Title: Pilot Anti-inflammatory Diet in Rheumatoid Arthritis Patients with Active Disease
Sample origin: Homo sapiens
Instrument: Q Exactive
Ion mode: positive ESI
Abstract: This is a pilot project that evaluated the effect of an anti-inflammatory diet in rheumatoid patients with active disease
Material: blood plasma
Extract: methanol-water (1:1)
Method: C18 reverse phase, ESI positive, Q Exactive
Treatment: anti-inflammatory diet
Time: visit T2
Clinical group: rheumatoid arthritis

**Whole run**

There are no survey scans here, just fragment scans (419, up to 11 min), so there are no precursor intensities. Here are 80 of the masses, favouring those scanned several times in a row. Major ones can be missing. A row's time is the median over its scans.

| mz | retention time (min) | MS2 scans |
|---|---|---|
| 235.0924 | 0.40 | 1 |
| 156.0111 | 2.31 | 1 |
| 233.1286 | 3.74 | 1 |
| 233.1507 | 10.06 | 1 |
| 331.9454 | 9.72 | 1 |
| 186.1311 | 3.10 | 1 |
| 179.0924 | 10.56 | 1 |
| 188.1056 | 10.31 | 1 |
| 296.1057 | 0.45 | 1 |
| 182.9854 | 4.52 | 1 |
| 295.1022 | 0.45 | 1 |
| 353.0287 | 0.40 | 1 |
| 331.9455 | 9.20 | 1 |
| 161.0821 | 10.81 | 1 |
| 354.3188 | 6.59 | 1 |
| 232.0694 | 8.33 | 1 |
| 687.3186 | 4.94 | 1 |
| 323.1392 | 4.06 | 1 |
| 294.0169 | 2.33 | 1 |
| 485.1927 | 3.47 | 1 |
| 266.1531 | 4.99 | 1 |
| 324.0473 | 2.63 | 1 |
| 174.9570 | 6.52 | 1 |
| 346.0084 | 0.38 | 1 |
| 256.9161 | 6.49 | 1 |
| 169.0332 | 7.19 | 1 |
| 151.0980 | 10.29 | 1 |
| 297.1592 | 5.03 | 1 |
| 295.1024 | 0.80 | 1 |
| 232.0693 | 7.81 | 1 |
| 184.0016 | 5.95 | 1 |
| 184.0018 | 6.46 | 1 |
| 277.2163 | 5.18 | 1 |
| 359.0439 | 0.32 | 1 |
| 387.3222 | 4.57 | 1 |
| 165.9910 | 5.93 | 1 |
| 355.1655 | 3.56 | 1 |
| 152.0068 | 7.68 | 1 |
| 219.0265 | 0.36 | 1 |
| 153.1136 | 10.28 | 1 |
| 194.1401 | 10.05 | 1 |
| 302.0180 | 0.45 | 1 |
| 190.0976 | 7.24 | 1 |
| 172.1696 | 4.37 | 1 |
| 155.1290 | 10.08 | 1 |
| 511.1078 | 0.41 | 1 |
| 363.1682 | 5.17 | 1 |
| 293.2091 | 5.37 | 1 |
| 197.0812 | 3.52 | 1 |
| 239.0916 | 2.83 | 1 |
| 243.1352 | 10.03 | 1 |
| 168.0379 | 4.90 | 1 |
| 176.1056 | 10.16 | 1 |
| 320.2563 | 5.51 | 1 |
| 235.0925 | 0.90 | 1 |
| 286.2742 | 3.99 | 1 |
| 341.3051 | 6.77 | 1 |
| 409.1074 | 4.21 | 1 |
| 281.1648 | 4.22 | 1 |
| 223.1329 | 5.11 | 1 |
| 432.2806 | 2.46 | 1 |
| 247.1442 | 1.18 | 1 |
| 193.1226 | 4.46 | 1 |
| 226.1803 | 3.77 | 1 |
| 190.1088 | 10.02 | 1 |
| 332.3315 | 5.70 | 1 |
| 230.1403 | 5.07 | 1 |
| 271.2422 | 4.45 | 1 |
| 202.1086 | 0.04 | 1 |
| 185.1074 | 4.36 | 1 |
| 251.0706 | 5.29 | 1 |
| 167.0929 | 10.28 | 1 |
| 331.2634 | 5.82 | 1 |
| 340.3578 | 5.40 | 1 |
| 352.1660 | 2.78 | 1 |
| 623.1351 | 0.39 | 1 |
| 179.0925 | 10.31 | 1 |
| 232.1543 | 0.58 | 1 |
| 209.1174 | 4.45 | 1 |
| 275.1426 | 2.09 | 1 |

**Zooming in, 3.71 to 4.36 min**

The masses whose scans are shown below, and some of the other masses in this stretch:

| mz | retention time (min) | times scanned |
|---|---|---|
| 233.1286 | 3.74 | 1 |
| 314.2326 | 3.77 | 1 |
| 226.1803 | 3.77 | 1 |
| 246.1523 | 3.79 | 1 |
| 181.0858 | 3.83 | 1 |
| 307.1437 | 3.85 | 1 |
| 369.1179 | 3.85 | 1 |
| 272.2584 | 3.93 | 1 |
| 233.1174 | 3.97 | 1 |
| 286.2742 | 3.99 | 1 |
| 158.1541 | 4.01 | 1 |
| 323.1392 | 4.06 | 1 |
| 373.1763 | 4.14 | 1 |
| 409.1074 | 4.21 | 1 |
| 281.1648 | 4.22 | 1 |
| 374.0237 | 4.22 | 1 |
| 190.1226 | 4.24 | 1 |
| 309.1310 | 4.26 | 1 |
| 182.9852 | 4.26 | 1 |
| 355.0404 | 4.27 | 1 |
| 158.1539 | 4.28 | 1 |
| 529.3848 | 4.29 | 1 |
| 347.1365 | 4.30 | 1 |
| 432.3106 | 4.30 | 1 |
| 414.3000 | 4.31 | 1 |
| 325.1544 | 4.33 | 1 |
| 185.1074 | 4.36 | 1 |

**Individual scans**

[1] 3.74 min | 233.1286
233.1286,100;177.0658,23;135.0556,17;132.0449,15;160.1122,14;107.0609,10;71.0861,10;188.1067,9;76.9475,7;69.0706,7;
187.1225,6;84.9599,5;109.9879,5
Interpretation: Likely Mofebutazone, CCCCC1C(=O)NN(c2ccccc2)C1=O (C13H16N2O2, [M+H]+). (p = 0.76). Likely class: Benzene and substituted derivatives.
Ranked candidates for C13H16N2O2 [M+H]+:
  Mofebutazone, CCCCC1C(=O)NN(c2ccccc2)C1=O, p=76%
  not listed, p=24%
Annotated peaks:
  69.0706 C5H9+
  71.0861 C5H11+
  107.0609 C6H7N2+
  132.0449 C8H6NO+
  135.0556 C7H7N2O+ (loss of C6H10O)
  160.1122 C11H14N+ (loss of C2H3NO2)
  177.0658 C9H9N2O2+ (*C1C(=O)NN(c2ccccc2)C1=O)
  187.1225 C12H15N2+ (loss of CH2O2)
  188.1067 C12H14NO+ (loss of CH3NO)
  233.1286 C13H17N2O2+ precursor

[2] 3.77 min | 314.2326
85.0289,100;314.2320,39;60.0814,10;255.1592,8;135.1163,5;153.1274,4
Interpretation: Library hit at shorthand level: CAR 10:1 | C17H32NO4 | [M]+. Compound class: acylcarnitine.
Annotated peaks:
  60.0814 C3H10N+
  85.0289 C4H5O2+
  135.1163 C10H15+
  153.1274 C10H17O+
  255.1592 C14H23O4+ (loss of C3H9N)
  314.2320 C17H32NO4+ precursor

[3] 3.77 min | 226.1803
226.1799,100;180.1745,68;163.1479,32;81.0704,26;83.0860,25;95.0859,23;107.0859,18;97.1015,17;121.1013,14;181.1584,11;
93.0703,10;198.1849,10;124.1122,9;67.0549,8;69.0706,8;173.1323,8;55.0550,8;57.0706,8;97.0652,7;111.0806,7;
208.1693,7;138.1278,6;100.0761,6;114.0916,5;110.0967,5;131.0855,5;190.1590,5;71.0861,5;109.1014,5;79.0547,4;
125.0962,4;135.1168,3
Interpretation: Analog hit: FA 13:1;O2 | [M+H-H2O]+ | delta -0.9840 | +HN -O. 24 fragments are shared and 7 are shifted. That gives C13H24NO2+. Most simply O replaced by NH (such as acid to amide), position undetermined. The scaffold is a hypothesis.
Annotated peaks:
  55.0550 C4H7+
  57.0706 C4H9+
  67.0549 C5H7+
  69.0706 C5H9+
  71.0861 C5H11+
  79.0547 C6H7+
  81.0704 C6H9+
  83.0860 C6H11+
  93.0703 C7H9+
  95.0859 C7H11+
  97.0652 C6H9O+
  97.1015 C7H13+
  100.0761 C5H10NO+
  107.0859 C8H11+
  109.1014 C8H13+
  110.0967 C7H12N+
  111.0806 C7H11O+
  114.0916 C6H12NO+
  121.1013 C9H13+
  124.1122 C8H14N+
  125.0962 C8H13O+
  135.1168 C10H15+ (loss of C3H9NO2)
  138.1278 C9H16N+ (loss of C4H8O2)
  163.1479 C12H19+ (loss of CH5NO2)
  180.1745 C12H22N+ (loss of CH2O2)
  181.1584 C12H21O+ (loss of CH3NO)
  226.1799 C13H24NO2+ precursor

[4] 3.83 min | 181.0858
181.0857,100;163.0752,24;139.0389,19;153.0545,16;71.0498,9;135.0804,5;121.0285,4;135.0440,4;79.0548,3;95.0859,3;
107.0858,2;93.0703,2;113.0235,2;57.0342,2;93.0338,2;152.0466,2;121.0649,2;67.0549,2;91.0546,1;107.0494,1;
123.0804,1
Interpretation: Ion C10H13O3+, likely [M+H]+ of C10H12O3; structure open. (p = 0.81).
Ranked candidates for C10H12O3 [M+H]+:
  1-(2,4-Dihydroxyphenyl)-1-butanone, CCCC(=O)c1ccc(O)cc1O, p=7%
  4-hydroxy-6-[(E)-pent-1-enyl]pyran-2-one, CCCC=Cc1cc(O)cc(=O)o1, p=5%
  not listed, p=88%
Annotated peaks:
  57.0342 C3H5O+
  67.0549 C5H7+
  71.0498 C4H7O+
  79.0548 C6H7+
  91.0546 C7H7+ (loss of C3H6O3)
  93.0338 C6H5O+ (loss of C4H8O2)
  93.0703 C7H9+ (loss of C3H4O3)
  95.0859 C7H11+ (loss of C3H2O3)
  107.0494 C7H7O+ (loss of C3H6O2)
  107.0858 C8H11+ (loss of C2H2O3)
  113.0235 C5H5O3+ (loss of C5H8)
  121.0285 C7H5O2+ (loss of C3H8O)
  121.0649 C8H9O+ (loss of C2H4O2)
  123.0804 C8H11O+ (loss of C2H2O2)
  135.0440 C8H7O2+ (loss of C2H6O)
  135.0804 C9H11O+ (loss of CH2O2)
  139.0389 C7H7O3+ (loss of C3H6)
  153.0545 C8H9O3+ (loss of C2H4)
  163.0752 C10H11O2+ (loss of H2O)
  181.0857 C10H13O3+ precursor

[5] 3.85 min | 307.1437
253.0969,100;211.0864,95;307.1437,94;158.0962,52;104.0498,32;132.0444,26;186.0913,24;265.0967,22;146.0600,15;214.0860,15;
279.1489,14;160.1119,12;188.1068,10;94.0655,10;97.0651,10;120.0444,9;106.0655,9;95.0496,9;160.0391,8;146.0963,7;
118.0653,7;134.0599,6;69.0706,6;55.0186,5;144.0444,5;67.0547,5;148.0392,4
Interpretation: Ion C19H19N2O2+, likely [M+H]+ of C19H18N2O2; structure open. (p = 0.97).
Ranked candidates for C19H18N2O2 [M+H]+:
  4-[(E)-but-2-enyl]-1,2-diphenylpyrazolidine-3,5-dione, CC=CCC1C(=O)N(c2ccccc2)N(c2ccccc2)C1=O, p=25%
  not listed, p=75%
Annotated peaks:
  55.0186 C3H3O+
  67.0547 C5H7+
  69.0706 C5H9+
  94.0655 C6H8N+
  95.0496 C6H7O+
  97.0651 C6H9O+
  104.0498 C7H6N+
  106.0655 C7H8N+
  118.0653 C8H8N+
  120.0444 C7H6NO+
  132.0444 C8H6NO+
  134.0599 C8H8NO+
  144.0444 C9H6NO+
  146.0600 C9H8NO+
  146.0963 C10H12N+
  148.0392 C8H6NO2+
  158.0962 C11H12N+
  160.0391 C9H6NO2+
  160.1119 C11H14N+
  186.0913 C12H12NO+
  188.1068 C12H14NO+
  211.0864 C13H11N2O+ (loss of C6H8O)
  214.0860 C13H12NO2+ (loss of C6H7N)
  253.0969 C15H13N2O2+ (loss of C4H6)
  265.0967 C16H13N2O2+ (loss of C3H6)
  279.1489 C18H19N2O+ (loss of CO)
  307.1437 C19H19N2O2+ precursor

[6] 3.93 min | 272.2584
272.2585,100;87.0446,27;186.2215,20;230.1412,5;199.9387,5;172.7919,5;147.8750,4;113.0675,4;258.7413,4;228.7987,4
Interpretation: Ion C16H34NO2+, likely [M+H]+ of C16H33NO2; structure open. (p = 0.92).
Ranked candidates:
  4-(dodecylamino)butanoic acid, CCCCCCCCCCCCNCCCC(=O)O as [M+H]+, p=16%
  3-carboxypropyl-decyl-dimethylazanium, CCCCCCCCCC[N+](C)(C)CCCC(=O)O as [M]+, p=4%
  not listed, p=80%
Annotated peaks:
  87.0446 C4H7O2+
  186.2215 C12H28N+ (loss of C4H6O2)
  272.2585 C16H34NO2+ precursor

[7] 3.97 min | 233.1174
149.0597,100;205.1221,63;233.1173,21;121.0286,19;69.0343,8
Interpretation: The ion is C14H17O3+. (p = 1.00). Likely class: Organooxygen compounds.
Annotated peaks:
  69.0343 C4H5O+
  121.0286 C7H5O2+
  149.0597 C9H9O2+ (loss of C5H8O)
  205.1221 C13H17O2+ (loss of CO)
  233.1173 C14H17O3+ precursor

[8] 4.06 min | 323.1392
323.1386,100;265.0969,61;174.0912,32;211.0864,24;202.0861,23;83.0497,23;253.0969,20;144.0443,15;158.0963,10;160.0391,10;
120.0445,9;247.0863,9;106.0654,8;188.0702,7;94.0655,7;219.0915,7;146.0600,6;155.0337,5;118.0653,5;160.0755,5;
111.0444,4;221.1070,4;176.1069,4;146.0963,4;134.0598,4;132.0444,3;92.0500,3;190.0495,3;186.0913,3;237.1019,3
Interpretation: Tentatively Kebuzone, CC(=O)CCC1C(=O)N(c2ccccc2)N(c2ccccc2)C1=O (C19H18N2O3, [M+H]+). (p = 0.53).
Ranked candidates for C19H18N2O3 [M+H]+:
  Kebuzone, CC(=O)CCC1C(=O)N(c2ccccc2)N(c2ccccc2)C1=O, p=53%
  4-(3,5-dioxo-1,2-diphenylpyrazolidin-4-yl)butanal, O=CCCCC1C(=O)N(c2ccccc2)N(c2ccccc2)C1=O, p=13%
  4-butanoyl-5-hydroxy-1,2-diphenylpyrazol-3-one, CCCC(=O)c1c(O)n(-c2ccccc2)n(-c2ccccc2)c1=O, p=4%
  not listed, p=30%
Annotated peaks:
  83.0497 C5H7O+
  92.0500 C6H6N+
  94.0655 C6H8N+
  106.0654 C7H8N+
  111.0444 C6H7O2+
  118.0653 C8H8N+
  120.0445 C7H6NO+
  132.0444 C8H6NO+
  134.0598 C8H8NO+
  144.0443 C9H6NO+
  146.0600 C9H8NO+
  146.0963 C10H12N+
  158.0963 C11H12N+
  160.0391 C9H6NO2+
  160.0755 C10H10NO+
  174.0912 C11H12NO+
  176.1069 C11H14NO+
  186.0913 C12H12NO+
  188.0702 C11H10NO2+
  190.0495 C10H8NO3+
  202.0861 C12H12NO2+
  211.0864 C13H11N2O+
  219.0915 C15H11N2+
  221.1070 C15H13N2+
  237.1019 C15H13N2O+ (loss of C4H6O2)
  247.0863 C16H11N2O+ (loss of C3H8O2)
  253.0969 C15H13N2O2+ (loss of C4H6O)
  265.0969 C16H13N2O2+ (loss of C3H6O)
  323.1386 C19H19N2O3+ precursor

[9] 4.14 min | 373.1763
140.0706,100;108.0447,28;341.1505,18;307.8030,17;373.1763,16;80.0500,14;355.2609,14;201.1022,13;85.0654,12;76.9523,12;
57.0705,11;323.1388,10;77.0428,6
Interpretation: Tentative composition C20H25N2O5+. (p = 0.56).
Annotated peaks:
  57.0705 C4H9+
  80.0500 C5H6N+
  85.0654 C5H9O+
  108.0447 C6H6NO+
  140.0706 C7H10NO2+
  201.1022 C12H13N2O+
  323.1388 C19H19N2O3+
  341.1505 C19H21N2O4+ (loss of CH4O)
  373.1763 C20H25N2O5+ precursor

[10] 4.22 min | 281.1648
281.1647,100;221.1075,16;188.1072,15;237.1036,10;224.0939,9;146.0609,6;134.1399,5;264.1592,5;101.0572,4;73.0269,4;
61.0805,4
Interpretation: The ion is C18H21N2O+. (p = 0.93).
Annotated peaks:
  146.0609 C9H8NO+
  188.1072 C12H14NO+ (loss of C6H7N)
  221.1075 C15H13N2+ (loss of C3H8O)
  224.0939 C14H12N2O+•
  237.1036 C15H13N2O+ (loss of C3H8)
  281.1647 C18H21N2O+ precursor

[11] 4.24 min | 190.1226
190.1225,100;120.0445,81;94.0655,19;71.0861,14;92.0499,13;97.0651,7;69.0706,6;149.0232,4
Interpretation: The ion is C12H16NO+. (p = 0.99). Likely class: Benzene and substituted derivatives.
Annotated peaks:
  69.0706 C5H9+
  71.0861 C5H11+
  92.0499 C6H6N+ (loss of C6H10O)
  94.0655 C6H8N+ (loss of C6H8O)
  97.0651 C6H9O+ (loss of C6H7N)
  120.0445 C7H6NO+ (loss of C5H10)
  190.1225 C12H16NO+ precursor

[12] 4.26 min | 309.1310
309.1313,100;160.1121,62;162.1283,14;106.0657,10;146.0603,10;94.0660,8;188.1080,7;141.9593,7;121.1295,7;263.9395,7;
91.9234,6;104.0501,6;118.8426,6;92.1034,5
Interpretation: By mass alone: 162.1283 C11H16N+, 160.1121 C11H14N+, 106.0657 C7H8N+, 104.0501 C7H6N+. No formula scored well. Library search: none.

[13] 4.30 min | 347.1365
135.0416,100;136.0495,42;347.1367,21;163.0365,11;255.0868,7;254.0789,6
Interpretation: C19H20N2O3, seen as [M+Na]+; assigned to Oxyphenbutazone, CCCCC1C(=O)N(c2ccccc2)N(c2ccc(O)cc2)C1=O. Another ion of the same compound would help confirm this. (p = 0.93).
Annotated peaks:
  135.0416 C6H8NaO2+
  163.0365 C7H8NaO3+
  254.0789 C13H13NNaO3+ (loss of C6H7N)
  347.1367 C19H20N2NaO3+ precursor

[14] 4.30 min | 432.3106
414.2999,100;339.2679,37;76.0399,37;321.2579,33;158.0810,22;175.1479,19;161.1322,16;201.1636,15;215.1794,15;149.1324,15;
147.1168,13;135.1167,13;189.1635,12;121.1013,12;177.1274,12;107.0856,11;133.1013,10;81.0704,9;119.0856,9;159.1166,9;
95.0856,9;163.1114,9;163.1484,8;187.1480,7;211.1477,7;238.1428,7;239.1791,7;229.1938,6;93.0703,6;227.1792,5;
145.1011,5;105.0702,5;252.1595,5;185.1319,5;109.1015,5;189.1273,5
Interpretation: Neutral formula C26H43NO5 ([M+H-H2O]+); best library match Glycoursodeoxycholic acid, SMILES CC12CCC3C(C(O)CC4CC(O)CCC43C)C1CCC2C(C)CCC(=O)NCC(=O)O.
Annotated peaks:
  76.0399 C2H6NO2+
  81.0704 C6H9+
  93.0703 C7H9+
  95.0856 C7H11+
  105.0702 C8H9+
  107.0856 C8H11+
  109.1015 C8H13+
  119.0856 C9H11+
  121.1013 C9H13+
  133.1013 C10H13+
  135.1167 C10H15+
  145.1011 C11H13+
  147.1168 C11H15+
  149.1324 C11H17+
  158.0810 C7H12NO3+ (*C(C)CCC(=O)NCC(=O)O)
  159.1166 C12H15+
  161.1322 C12H17+
  163.1114 C11H15O+
  163.1484 C12H19+
  175.1479 C13H19+
  177.1274 C12H17O+
  185.1319 C14H17+
  187.1480 C14H19+
  189.1273 C13H17O+
  189.1635 C14H21+
  201.1636 C15H21+
  211.1477 C16H19+
  215.1794 C16H23+
  227.1792 C17H23+
  252.1595 C14H22NO3+
  321.2579 C24H33+
  339.2679 C24H35O+ (loss of C2H7NO3)
  414.2999 C26H40NO3+ (loss of H2O)

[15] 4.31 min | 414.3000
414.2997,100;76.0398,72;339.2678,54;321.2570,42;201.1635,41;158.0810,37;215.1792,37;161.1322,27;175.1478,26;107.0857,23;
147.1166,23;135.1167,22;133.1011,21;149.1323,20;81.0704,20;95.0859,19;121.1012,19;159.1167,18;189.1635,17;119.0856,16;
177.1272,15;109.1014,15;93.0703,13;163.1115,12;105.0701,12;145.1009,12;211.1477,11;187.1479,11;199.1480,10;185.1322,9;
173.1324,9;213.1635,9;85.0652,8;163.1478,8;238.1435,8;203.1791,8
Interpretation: Comes out with scan 14, and the two masses fit one molecule, C26H43NO5, as [M+H-H2O]+ there and [M+H-2H2O]+ here. The ion is then C26H40NO3+.
Annotated peaks:
  76.0398 C2H6NO2+
  81.0704 C6H9+
  85.0652 C5H9O+
  93.0703 C7H9+
  95.0859 C7H11+
  105.0701 C8H9+
  107.0857 C8H11+
  109.1014 C8H13+
  119.0856 C9H11+
  121.1012 C9H13+
  133.1011 C10H13+
  135.1167 C10H15+
  145.1009 C11H13+
  147.1166 C11H15+
  149.1323 C11H17+
  158.0810 C7H12NO3+
  159.1167 C12H15+
  161.1322 C12H17+
  163.1115 C11H15O+
  163.1478 C12H19+
  173.1324 C13H17+
  175.1478 C13H19+
  177.1272 C12H17O+
  185.1322 C14H17+
  187.1479 C14H19+
  189.1635 C14H21+
  199.1480 C15H19+
  201.1635 C15H21+
  203.1791 C15H23+
  211.1477 C16H19+
  213.1635 C16H21+
  215.1792 C16H23+
  238.1435 C13H20NO3+
  321.2570 C24H33+ (loss of C2H7NO3)
  339.2678 C24H35O+ (loss of C2H5NO2)
  414.2997 C26H40NO3+ precursor

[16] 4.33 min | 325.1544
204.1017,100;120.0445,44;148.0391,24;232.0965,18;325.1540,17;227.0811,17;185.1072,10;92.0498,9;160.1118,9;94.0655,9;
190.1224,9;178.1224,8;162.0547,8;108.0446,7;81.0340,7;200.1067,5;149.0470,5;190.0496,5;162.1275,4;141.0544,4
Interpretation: Elutes with scan 13, and together they fit one molecule, C19H20N2O3, as [M+Na]+ there and [M+H]+ here. C19H20N2O3, seen as [M+H]+. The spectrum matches Oxyphenbutazone, CCCCC1C(=O)N(c2ccccc2)N(c2ccc(O)cc2)C1=O (MSI level 2).
Annotated peaks:
  81.0340 C5H5O+
  92.0498 C6H6N+
  94.0655 C6H8N+
  108.0446 C6H6NO+
  120.0445 C7H6NO+
  148.0391 C8H6NO2+
  160.1118 C11H14N+
  162.0547 C9H8NO2+
  162.1275 C11H16N+
  178.1224 C11H16NO+
  190.0496 C10H8NO3+
  190.1224 C12H16NO+
  200.1067 C13H14NO+
  204.1017 C12H14NO2+
  227.0811 C13H11N2O2+ (loss of C6H10O)
  232.0965 C13H14NO3+ (loss of C6H7N)
  325.1540 C19H21N2O3+ precursor

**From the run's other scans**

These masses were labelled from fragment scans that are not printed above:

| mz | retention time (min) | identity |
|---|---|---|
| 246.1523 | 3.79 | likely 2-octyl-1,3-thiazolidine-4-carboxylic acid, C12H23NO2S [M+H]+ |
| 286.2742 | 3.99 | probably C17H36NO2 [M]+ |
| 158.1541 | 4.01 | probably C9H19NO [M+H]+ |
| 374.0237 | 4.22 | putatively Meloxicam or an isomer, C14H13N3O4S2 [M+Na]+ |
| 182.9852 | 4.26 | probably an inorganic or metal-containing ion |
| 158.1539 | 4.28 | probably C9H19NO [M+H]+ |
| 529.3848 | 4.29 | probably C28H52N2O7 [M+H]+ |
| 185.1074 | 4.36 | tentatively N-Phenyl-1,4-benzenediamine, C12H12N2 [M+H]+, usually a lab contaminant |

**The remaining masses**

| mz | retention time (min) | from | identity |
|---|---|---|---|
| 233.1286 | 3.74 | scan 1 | likely Mofebutazone, C13H16N2O2 [M+H]+ |
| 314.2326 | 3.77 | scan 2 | putatively CAR 10:1, C17H32NO4 [M]+ |
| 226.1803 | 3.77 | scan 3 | C13H24NO2+ |
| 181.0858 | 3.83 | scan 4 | probably C10H12O3 [M+H]+ |
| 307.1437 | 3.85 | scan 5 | probably C19H18N2O2 [M+H]+ |
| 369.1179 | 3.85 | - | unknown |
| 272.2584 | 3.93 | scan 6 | probably C16H33NO2 [M+H]+ |
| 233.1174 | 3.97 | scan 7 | C14H17O3+ |
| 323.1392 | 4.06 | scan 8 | tentatively Kebuzone, C19H18N2O3 [M+H]+ |
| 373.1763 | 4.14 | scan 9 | tentatively C20H25N2O5+ |
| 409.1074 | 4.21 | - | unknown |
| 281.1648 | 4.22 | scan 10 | C18H21N2O+ |
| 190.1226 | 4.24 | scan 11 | C12H16NO+ |
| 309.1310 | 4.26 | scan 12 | unknown |
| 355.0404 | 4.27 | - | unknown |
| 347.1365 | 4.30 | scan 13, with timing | probably [M+Na]+ of the molecule that gives 325.1544 (putatively Oxyphenbutazone) |
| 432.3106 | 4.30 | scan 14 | putatively Glycoursodeoxycholic acid, C26H43NO5 [M+H-H2O]+ |
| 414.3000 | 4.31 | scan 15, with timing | probably [M+H-2H2O]+ of the molecule that gives 432.3106 (putatively Glycoursodeoxycholic acid) |
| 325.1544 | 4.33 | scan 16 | putatively Oxyphenbutazone, C19H20N2O3 [M+H]+ |

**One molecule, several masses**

- At 4.30 min, 2 masses probably come from one molecule, putatively Glycoursodeoxycholic acid (C26H43NO5): 432.3106 [M+H-H2O]+ and 414.3000 [M+H-2H2O]+.
- At 4.33 min, 2 masses probably come from one molecule, putatively Oxyphenbutazone (C19H20N2O3): 325.1544 [M+H]+ and 347.1365 [M+Na]+.